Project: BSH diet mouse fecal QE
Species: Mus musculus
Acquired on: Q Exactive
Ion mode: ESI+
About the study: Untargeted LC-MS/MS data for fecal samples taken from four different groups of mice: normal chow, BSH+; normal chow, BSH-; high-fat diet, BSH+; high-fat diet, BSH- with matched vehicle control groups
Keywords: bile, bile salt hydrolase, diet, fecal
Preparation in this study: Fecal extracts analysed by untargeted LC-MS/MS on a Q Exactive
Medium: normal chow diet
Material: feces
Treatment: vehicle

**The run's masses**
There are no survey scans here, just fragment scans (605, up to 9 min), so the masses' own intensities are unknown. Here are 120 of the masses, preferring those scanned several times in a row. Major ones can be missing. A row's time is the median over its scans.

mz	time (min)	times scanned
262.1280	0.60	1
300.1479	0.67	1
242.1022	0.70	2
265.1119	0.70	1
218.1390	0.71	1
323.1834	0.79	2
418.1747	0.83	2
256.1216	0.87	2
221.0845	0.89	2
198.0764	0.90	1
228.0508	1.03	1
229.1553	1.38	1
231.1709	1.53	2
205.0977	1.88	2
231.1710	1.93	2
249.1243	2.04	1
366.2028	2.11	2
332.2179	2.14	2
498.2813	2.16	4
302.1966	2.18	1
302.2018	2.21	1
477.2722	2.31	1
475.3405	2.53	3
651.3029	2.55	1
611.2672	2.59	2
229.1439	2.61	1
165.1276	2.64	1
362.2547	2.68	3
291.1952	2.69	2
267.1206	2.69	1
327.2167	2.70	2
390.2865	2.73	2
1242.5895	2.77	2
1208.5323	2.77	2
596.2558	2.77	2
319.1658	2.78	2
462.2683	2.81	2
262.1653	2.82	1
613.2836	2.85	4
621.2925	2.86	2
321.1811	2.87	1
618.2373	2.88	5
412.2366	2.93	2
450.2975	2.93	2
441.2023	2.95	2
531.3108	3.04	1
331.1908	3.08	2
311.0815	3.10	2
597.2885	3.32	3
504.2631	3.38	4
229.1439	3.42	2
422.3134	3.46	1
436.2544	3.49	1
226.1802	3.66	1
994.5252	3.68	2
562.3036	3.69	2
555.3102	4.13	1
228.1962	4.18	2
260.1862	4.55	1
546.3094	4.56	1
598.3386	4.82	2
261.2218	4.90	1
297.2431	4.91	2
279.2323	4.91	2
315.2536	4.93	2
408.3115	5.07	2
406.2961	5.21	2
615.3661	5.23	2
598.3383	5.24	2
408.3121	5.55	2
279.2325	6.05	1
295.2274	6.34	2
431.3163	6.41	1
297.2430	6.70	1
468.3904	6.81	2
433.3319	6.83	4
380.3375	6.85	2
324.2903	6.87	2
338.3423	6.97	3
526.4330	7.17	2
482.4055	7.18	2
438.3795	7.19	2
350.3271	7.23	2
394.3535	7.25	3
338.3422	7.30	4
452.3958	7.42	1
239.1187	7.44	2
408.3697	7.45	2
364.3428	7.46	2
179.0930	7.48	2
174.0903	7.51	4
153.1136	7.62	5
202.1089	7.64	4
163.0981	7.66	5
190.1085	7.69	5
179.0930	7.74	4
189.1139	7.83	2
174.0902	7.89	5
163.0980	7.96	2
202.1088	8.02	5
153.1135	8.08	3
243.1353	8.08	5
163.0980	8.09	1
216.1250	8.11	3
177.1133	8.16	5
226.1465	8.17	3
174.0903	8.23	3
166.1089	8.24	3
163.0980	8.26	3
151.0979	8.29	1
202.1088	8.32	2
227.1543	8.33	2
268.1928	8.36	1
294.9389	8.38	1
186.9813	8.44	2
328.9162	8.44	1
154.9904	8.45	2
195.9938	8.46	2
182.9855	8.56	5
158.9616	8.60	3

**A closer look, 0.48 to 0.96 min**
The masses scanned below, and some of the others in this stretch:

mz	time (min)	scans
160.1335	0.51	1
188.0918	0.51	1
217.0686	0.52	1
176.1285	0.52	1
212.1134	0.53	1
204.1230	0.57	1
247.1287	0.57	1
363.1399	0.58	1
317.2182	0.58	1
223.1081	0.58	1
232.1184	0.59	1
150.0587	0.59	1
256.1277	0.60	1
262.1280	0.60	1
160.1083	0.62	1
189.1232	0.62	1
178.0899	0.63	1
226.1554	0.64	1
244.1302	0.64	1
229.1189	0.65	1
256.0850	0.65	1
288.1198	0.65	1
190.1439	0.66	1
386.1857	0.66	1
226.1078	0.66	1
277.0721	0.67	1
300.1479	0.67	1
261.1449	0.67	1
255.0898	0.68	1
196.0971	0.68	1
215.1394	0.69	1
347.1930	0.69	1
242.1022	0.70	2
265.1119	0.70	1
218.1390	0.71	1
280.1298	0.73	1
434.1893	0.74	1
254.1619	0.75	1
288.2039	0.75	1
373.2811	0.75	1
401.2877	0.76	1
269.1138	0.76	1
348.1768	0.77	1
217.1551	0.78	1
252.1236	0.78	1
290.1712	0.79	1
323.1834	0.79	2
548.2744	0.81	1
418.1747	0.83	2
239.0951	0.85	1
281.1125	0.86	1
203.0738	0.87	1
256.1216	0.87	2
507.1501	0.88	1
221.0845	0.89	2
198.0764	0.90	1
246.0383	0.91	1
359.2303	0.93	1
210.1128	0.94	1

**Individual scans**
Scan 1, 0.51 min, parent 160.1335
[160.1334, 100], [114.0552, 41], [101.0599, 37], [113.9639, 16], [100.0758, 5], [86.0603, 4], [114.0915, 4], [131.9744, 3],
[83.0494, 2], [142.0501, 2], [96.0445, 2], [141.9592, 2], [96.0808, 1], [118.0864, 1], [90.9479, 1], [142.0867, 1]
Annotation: The ion is C8H18NO2+.

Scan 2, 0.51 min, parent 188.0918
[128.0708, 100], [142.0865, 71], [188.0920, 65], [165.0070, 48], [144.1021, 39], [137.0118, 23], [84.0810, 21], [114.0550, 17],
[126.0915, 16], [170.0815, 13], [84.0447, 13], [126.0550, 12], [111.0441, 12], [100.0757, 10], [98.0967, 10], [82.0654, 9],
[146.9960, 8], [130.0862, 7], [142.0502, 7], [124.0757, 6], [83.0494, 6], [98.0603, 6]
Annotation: C8H14NO4+; most likely C8H13NO4 as [M+H]+. No structure assigned. Confidence 0.77.

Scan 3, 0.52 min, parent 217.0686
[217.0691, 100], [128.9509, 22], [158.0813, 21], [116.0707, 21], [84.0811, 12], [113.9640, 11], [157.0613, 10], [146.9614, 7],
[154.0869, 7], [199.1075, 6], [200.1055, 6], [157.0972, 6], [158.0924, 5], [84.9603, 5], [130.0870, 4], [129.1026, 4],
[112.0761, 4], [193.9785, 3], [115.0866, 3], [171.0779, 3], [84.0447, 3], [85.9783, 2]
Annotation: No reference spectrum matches. No formula scored well. Fragments with one fitting formula: 157.0613 C6H9N2O3+, 112.0761 C6H10NO+, 84.0447 C4H6NO+.

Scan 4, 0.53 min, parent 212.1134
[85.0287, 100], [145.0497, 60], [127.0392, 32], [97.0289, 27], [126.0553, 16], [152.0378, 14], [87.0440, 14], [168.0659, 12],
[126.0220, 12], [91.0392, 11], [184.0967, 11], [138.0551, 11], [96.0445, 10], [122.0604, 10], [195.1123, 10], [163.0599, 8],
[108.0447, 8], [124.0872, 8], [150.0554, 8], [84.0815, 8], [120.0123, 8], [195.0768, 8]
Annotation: Assigned ions: 145.0497 C6H9O4+, 127.0392 C6H7O3+, 97.0289 C5H5O2+, 85.0287 C4H5O2+. [M+NH4]+ of C7H14O6; a weak lead is Methyl beta-galactoside, COC1OC(CO)C(O)C(O)C1O or something close to it. Confidence 0.67. Class: Organooxygen compounds.

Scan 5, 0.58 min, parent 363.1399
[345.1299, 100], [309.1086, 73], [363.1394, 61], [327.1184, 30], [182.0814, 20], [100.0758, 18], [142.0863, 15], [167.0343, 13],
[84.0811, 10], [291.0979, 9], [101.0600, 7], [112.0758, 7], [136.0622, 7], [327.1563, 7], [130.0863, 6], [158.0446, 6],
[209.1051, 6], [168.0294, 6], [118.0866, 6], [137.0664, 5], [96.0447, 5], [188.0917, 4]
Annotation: C14H23N2O9+; most likely C14H22N2O9 as [M+H]+. No structure assigned. Confidence 0.87.

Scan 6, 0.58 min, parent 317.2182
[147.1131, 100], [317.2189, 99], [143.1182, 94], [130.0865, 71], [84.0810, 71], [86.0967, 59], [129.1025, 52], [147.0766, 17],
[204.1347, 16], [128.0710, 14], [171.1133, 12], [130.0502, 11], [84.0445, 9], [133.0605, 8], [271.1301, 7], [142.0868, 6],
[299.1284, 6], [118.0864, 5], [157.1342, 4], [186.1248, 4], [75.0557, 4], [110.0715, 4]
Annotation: C14H29N4O4+; most likely C14H28N4O4 as [M+H]+. No structure assigned. Confidence 0.96.
Possible structures for C14H28N4O4 [M+H]+ (probability): leucylglycyllysine, CC(C)CC(N)C(=O)NCC(=O)NC(CCCCN)C(=O)O, p=0.09; isoleucylglycyllysine, CCC(C)C(N)C(=O)NCC(=O)NC(CCCCN)C(=O)O, p=0.07; glycylisoleucyllysine, CCC(C)C(NC(=O)CN)C(=O)NC(CCCCN)C(=O)O, p=0.04; other, p=0.80

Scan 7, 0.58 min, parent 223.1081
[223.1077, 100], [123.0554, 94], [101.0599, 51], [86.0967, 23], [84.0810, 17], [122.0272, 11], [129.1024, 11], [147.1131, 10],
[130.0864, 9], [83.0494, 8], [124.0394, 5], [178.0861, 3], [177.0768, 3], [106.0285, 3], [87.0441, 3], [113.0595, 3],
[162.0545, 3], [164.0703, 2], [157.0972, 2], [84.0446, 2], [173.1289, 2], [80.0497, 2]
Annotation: Tentatively 5-(3-carbamoylpyridin-1-ium-1-yl)pentanoic acid, NC(=O)c1ccc[n+](CCCCC(=O)O)c1 (C11H15N2O3, [M]+). Confidence 0.51.
Possible structures for C11H15N2O3 [M]+ (probability): 5-(3-carbamoylpyridin-1-ium-1-yl)pentanoic acid, NC(=O)c1ccc[n+](CCCCC(=O)O)c1, p=0.51; 1-[5-(hydroxymethyl)oxolan-2-yl]pyridin-1-ium-3-carboxamide, NC(=O)c1ccc[n+](C2CCC(CO)O2)c1, p=0.04; other, p=0.45

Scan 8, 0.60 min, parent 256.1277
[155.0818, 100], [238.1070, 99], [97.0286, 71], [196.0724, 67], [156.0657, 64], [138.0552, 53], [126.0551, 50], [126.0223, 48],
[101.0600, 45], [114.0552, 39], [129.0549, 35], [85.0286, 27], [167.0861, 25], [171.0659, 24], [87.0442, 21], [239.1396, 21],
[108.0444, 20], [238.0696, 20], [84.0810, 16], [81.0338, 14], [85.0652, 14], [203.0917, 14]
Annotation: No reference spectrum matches. No formula scored well. Fragments with one fitting formula: 156.0657 C7H10NO3+, 155.0818 C7H11N2O2+, 138.0552 C7H8NO2+, 126.0551 C6H8NO2+, 97.0286 C5H5O2+.

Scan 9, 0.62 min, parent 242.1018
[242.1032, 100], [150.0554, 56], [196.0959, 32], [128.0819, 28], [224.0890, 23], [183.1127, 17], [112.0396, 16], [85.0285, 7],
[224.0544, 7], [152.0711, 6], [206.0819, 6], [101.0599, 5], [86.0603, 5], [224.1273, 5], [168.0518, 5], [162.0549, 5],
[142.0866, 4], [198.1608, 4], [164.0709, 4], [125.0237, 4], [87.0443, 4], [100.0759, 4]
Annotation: C11H16NO5+; most likely C11H15NO5 as [M+H]+. No structure assigned.

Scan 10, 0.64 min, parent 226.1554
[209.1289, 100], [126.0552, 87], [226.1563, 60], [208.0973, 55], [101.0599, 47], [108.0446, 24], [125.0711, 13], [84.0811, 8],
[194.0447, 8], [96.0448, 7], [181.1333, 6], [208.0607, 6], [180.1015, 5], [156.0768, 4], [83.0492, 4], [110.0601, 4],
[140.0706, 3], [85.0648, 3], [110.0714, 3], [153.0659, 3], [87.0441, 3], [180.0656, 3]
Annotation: Fragment formulas: 209.1289 C11H17N2O2+, 126.0552 C6H8NO2+. Best ion formula, uncertain: C11H20N3O2+. Confidence 0.86.

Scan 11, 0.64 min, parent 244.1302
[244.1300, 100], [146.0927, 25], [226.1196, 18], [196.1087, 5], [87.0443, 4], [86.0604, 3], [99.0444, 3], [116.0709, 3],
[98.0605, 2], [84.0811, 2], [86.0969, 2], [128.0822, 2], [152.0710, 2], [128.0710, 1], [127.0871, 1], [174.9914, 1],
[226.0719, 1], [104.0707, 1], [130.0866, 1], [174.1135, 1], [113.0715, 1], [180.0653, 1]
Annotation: Peaks explained: 226.1196 C10H16N3O3+, 196.1087 C9H14N3O2+, 146.0927 C5H12N3O2+, 99.0444 C5H7O2+, 87.0443 C4H7O2+, 86.0604 C4H8NO+. Best ion formula, uncertain: C10H18N3O4+. Confidence 0.54.

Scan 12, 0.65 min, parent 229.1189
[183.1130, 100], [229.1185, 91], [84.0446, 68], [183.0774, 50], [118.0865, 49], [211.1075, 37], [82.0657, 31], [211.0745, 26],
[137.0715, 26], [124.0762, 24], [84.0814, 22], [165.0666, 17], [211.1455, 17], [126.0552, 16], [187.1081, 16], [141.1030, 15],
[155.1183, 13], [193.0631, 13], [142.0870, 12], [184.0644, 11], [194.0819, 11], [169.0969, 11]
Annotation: C10H17N2O4+; most likely C10H16N2O4 as [M+H]+. No structure assigned. Confidence 0.82. Class: Carboxylic acids and derivatives.
Possible structures for C10H16N2O4 [M+H]+ (probability): Pyroglutamylvaline, CC(C)C(NC(=O)C1CCC(=O)N1)C(=O)O, p=0.10; other, p=0.90

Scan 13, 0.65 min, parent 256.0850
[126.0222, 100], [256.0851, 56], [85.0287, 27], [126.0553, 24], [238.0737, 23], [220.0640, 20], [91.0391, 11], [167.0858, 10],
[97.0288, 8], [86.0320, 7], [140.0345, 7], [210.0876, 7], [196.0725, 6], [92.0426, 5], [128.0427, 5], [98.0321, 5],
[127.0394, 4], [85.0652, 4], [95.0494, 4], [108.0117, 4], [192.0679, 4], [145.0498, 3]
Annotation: Tentatively CC(C)(CO)C(O)C(=O)NCCS(=O)(=O)O (C8H17NO6S, [M+H]+). This scan alone may not settle the call. Confidence 0.61.
Possible structures for C8H17NO6S [M+H]+ (probability): CC(C)(CO)C(O)C(=O)NCCS(=O)(=O)O, p=0.61; other, p=0.39

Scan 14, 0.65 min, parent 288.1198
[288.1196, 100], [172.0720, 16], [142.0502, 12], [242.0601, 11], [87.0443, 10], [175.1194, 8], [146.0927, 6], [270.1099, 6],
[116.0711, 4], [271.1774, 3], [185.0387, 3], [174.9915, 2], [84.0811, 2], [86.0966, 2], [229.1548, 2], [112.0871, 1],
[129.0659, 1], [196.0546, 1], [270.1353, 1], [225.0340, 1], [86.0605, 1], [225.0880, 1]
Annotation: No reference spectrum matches. No formula scored well. Losses from the precursor: H2O to 270.1099. Fragments with one fitting formula: 172.0720 C6H10N3O3+, 146.0927 C5H12N3O2+, 142.0502 C6H8NO3+, 116.0711 C5H10NO2+, 87.0443 C4H7O2+.

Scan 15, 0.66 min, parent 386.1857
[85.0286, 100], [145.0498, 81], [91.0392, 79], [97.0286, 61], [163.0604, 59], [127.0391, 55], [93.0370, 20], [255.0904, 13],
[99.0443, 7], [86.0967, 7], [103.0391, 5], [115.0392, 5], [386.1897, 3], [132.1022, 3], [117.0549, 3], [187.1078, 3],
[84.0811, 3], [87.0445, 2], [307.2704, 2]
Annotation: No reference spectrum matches. No formula scored well. Fragments with one fitting formula: 163.0604 C6H11O5+, 145.0498 C6H9O4+, 97.0286 C5H5O2+, 91.0392 C3H7O3+, 85.0286 C4H5O2+.

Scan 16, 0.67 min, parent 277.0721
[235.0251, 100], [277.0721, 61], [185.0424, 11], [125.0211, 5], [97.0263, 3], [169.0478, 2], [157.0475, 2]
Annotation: Peaks explained: 235.0251 C6H12NaO6S+, 185.0424 C6H10NaO5+, 125.0211 C4H6NaO3+. Best ion formula, uncertain: C9H18NaO6S+. Confidence 0.73. Class: Organooxygen compounds.

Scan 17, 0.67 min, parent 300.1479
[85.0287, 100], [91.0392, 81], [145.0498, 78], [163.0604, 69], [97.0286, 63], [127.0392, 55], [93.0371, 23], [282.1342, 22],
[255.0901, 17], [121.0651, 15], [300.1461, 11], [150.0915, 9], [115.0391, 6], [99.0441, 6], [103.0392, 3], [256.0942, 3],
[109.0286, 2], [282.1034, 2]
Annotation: Best ion formula, uncertain: C11H26NO6S+. Confidence 0.62.

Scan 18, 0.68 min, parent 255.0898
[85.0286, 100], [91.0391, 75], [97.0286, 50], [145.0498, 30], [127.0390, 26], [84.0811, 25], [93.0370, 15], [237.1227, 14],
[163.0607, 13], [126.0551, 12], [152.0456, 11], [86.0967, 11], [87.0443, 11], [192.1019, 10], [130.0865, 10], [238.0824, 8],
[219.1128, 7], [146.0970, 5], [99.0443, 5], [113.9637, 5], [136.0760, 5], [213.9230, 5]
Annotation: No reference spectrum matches. No formula scored well. Losses from the precursor: C6H10O5 to 93.0370. Fragments with one fitting formula: 163.0607 C6H11O5+, 97.0286 C5H5O2+, 91.0391 C3H7O3+, 85.0286 C4H5O2+, 84.0811 C5H10N+.

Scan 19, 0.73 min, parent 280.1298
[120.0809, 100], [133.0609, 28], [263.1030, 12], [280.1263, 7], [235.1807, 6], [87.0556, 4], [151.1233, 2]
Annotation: [M+H]+ of C13H17N3O4; probably Phe-Asn, NC(=O)CC(NC(=O)C(N)Cc1ccccc1)C(=O)O or a near isomer. Confidence 0.71. Class: Carboxylic acids and derivatives.

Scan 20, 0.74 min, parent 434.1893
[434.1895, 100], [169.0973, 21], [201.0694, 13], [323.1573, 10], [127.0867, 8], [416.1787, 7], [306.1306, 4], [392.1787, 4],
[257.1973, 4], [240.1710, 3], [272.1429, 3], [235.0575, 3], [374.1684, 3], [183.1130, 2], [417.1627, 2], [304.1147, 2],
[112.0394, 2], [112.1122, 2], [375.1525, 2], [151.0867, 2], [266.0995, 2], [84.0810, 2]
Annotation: C17H32N5O4S2+; most likely C17H31N5O4S2 as [M+H]+. No structure assigned. Confidence 0.86.

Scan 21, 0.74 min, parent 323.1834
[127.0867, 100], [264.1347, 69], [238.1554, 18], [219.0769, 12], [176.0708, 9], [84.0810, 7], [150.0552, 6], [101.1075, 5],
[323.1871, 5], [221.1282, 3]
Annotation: Best ion formula, uncertain: C14H23N6O3+. Confidence 0.58.

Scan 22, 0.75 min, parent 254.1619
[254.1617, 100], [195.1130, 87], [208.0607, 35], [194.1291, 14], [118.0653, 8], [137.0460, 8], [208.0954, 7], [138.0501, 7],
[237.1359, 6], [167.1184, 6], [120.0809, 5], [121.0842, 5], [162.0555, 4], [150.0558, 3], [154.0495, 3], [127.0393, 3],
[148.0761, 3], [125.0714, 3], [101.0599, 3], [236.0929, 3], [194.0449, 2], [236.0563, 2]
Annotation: Assigned ions: 195.1130 C10H15N2O2+, 194.1291 C10H16N3O+. C11H20N5O2+; most likely C11H19N5O2 as [M+H]+. No structure assigned. Confidence 0.85.
Possible structures for C11H19N5O2 [M+H]+ (probability): Verpacamide A, NC(N)=NCCCC1NC(=O)C2CCCN2C1=O, p=0.42; other, p=0.58

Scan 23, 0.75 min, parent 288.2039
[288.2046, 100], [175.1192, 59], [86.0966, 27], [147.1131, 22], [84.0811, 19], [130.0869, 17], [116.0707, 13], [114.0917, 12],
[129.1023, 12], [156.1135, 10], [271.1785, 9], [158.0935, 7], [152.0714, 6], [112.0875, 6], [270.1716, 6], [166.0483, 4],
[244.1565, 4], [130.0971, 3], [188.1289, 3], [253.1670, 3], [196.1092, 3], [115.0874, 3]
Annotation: Assigned ions: 175.1192 C6H15N4O2+, 147.1131 C6H15N2O2+, 130.0869 C6H12NO2+, 116.0707 C5H10NO2+, 86.0966 C5H12N+, 84.0811 C5H10N+. C12H26N5O3+; most likely C12H25N5O3 as [M+H]+. No structure assigned. Confidence 0.91. Class: Carboxylic acids and derivatives.
Possible structures for C12H25N5O3 [M+H]+ (probability): LR dipeptide, CC(C)CC(N)C(=O)NC(CCCN=C(N)N)C(=O)O, p=0.24; isoleucylarginine, CCC(C)C(N)C(=O)NC(CCCN=C(N)N)C(=O)O, p=0.13; other, p=0.63

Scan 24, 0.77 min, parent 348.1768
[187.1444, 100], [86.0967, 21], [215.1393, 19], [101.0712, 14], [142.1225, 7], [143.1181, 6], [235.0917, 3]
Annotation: Fragments: 187.1444 C9H19N2O2+, 86.0967 C5H12N+. [M+H]+ of C14H25N3O7; a weak lead is Ile-Thr-Asp, CCC(C)C(N)C(=O)NC(C(=O)NC(CC(=O)O)C(=O)O)C(C)O or something close to it. Confidence 0.51. Class: Polypeptides.

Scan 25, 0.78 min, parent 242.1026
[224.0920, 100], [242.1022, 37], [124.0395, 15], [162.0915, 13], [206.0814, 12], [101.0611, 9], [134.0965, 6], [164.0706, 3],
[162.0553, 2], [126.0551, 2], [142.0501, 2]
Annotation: C11H16NO5+; most likely C11H15NO5 as [M+H]+. No structure assigned. Confidence 0.93.

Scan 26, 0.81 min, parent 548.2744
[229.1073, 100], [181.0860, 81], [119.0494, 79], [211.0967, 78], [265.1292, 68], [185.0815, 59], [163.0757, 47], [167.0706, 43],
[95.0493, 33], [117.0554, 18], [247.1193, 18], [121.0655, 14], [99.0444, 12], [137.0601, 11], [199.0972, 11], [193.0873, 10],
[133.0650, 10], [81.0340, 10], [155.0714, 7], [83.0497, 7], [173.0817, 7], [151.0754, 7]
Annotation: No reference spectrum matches. No formula scored well. Fragments with one fitting formula: 137.0601 C8H9O2+, 121.0655 C8H9O+, 117.0554 C5H9O3+, 99.0444 C5H7O2+, 95.0493 C6H7O+.

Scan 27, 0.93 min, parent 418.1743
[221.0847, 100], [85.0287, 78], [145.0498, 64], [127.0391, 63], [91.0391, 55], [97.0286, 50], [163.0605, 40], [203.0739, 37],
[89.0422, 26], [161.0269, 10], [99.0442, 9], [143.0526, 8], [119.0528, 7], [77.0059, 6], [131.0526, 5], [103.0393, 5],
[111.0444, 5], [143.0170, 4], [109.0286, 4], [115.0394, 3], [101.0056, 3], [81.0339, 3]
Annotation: Assigned product ions: 221.0847 C9H17O4S+, 85.0287 C4H5O2+. C15H32NO10S+; most likely C15H28O10S as [M+NH4]+. No structure assigned. Confidence 0.96. Class: Organooxygen compounds.
Possible structures for C15H28O10S [M+NH4]+ (probability): CC(C)SC1OC(CO)C(O)C(O)C1OC1OC(CO)C(O)C(O)C1O, p=0.10; CC(C)SC1OC(CO)C(OC2OC(CO)C(O)C(O)C2O)C(O)C1O (in silico), p=0.04; other, p=0.86

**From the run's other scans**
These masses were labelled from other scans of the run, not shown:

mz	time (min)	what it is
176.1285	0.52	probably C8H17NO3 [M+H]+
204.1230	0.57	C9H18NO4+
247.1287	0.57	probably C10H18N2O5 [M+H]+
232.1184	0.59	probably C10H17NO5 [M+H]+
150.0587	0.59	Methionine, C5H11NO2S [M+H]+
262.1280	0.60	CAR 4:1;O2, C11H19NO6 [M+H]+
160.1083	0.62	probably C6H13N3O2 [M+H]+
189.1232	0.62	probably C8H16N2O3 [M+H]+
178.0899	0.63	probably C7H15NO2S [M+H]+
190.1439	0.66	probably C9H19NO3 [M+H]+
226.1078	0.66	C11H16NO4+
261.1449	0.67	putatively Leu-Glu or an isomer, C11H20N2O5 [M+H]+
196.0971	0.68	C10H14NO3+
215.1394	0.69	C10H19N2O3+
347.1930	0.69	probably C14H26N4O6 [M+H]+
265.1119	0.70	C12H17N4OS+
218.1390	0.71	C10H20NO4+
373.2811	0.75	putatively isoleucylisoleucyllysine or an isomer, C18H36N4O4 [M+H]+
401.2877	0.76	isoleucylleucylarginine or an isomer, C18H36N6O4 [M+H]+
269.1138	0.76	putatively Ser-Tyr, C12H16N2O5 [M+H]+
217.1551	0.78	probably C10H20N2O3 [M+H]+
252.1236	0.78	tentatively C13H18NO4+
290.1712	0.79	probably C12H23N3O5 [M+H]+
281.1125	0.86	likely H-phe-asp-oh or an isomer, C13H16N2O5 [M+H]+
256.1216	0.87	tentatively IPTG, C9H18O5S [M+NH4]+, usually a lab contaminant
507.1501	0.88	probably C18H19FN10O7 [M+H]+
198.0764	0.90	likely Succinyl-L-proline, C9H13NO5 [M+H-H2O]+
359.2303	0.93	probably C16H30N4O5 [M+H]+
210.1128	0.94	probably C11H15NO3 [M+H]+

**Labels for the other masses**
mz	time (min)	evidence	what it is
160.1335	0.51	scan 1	probably C8H18NO2+
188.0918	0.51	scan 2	probably C8H13NO4 [M+H]+
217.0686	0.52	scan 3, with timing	probably [M+Na]+ of the molecule that gives 212.1134 (tentatively Methyl beta-galactoside or an isomer)
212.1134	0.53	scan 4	tentatively Methyl beta-galactoside or an isomer, C7H14O6 [M+NH4]+
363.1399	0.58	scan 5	probably C14H22N2O9 [M+H]+
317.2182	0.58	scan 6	probably C14H28N4O4 [M+H]+
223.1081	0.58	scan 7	tentatively 5-(3-carbamoylpyridin-1-ium-1-yl)pentanoic acid, C11H15N2O3 [M]+
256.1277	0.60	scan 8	unknown
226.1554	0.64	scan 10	tentatively C11H20N3O2+
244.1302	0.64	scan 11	tentatively C10H18N3O4+
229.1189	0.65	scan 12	probably C10H16N2O4 [M+H]+
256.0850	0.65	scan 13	tentatively CC(C)(CO)C(O)C(=O)NCCS(=O)(=O)O, C8H17NO6S [M+H]+
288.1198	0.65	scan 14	unknown
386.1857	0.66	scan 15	unknown
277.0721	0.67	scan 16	tentatively C9H18NaO6S+
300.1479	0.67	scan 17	tentatively C11H26NO6S+
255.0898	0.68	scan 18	unknown
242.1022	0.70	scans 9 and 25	probably C11H15NO5 [M+H]+
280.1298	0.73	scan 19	likely Phe-Asn or an isomer, C13H17N3O4 [M+H]+
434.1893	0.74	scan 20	probably C17H31N5O4S2 [M+H]+
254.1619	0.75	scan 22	probably C11H19N5O2 [M+H]+
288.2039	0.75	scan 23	probably C12H25N5O3 [M+H]+
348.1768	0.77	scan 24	tentatively Ile-Thr-Asp or an isomer, C14H25N3O7 [M+H]+
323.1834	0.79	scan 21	tentatively C14H23N6O3+
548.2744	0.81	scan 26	unknown
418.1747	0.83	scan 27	probably C15H28O10S [M+NH4]+
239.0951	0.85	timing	probably [M+H]+ of the molecule that gives 256.1216 (tentatively IPTG), usually a lab contaminant
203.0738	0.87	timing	probably [M+H-2H2O]+ of the molecule that gives 256.1216 (tentatively IPTG), usually a lab contaminant
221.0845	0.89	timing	probably [M+H-H2O]+ of the molecule that gives 256.1216 (tentatively IPTG), usually a lab contaminant
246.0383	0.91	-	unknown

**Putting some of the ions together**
- At 0.53 min, 2 masses probably come from one molecule, tentatively Methyl beta-galactoside or an isomer (C7H14O6): 212.1134 [M+NH4]+ and 217.0686 [M+Na]+.
- At 0.87 min, 4 masses probably come from one molecule, tentatively IPTG (C9H18O5S), usually a lab contaminant: 256.1216 [M+NH4]+, 239.0951 [M+H]+, 221.0845 [M+H-H2O]+ and 203.0738 [M+H-2H2O]+.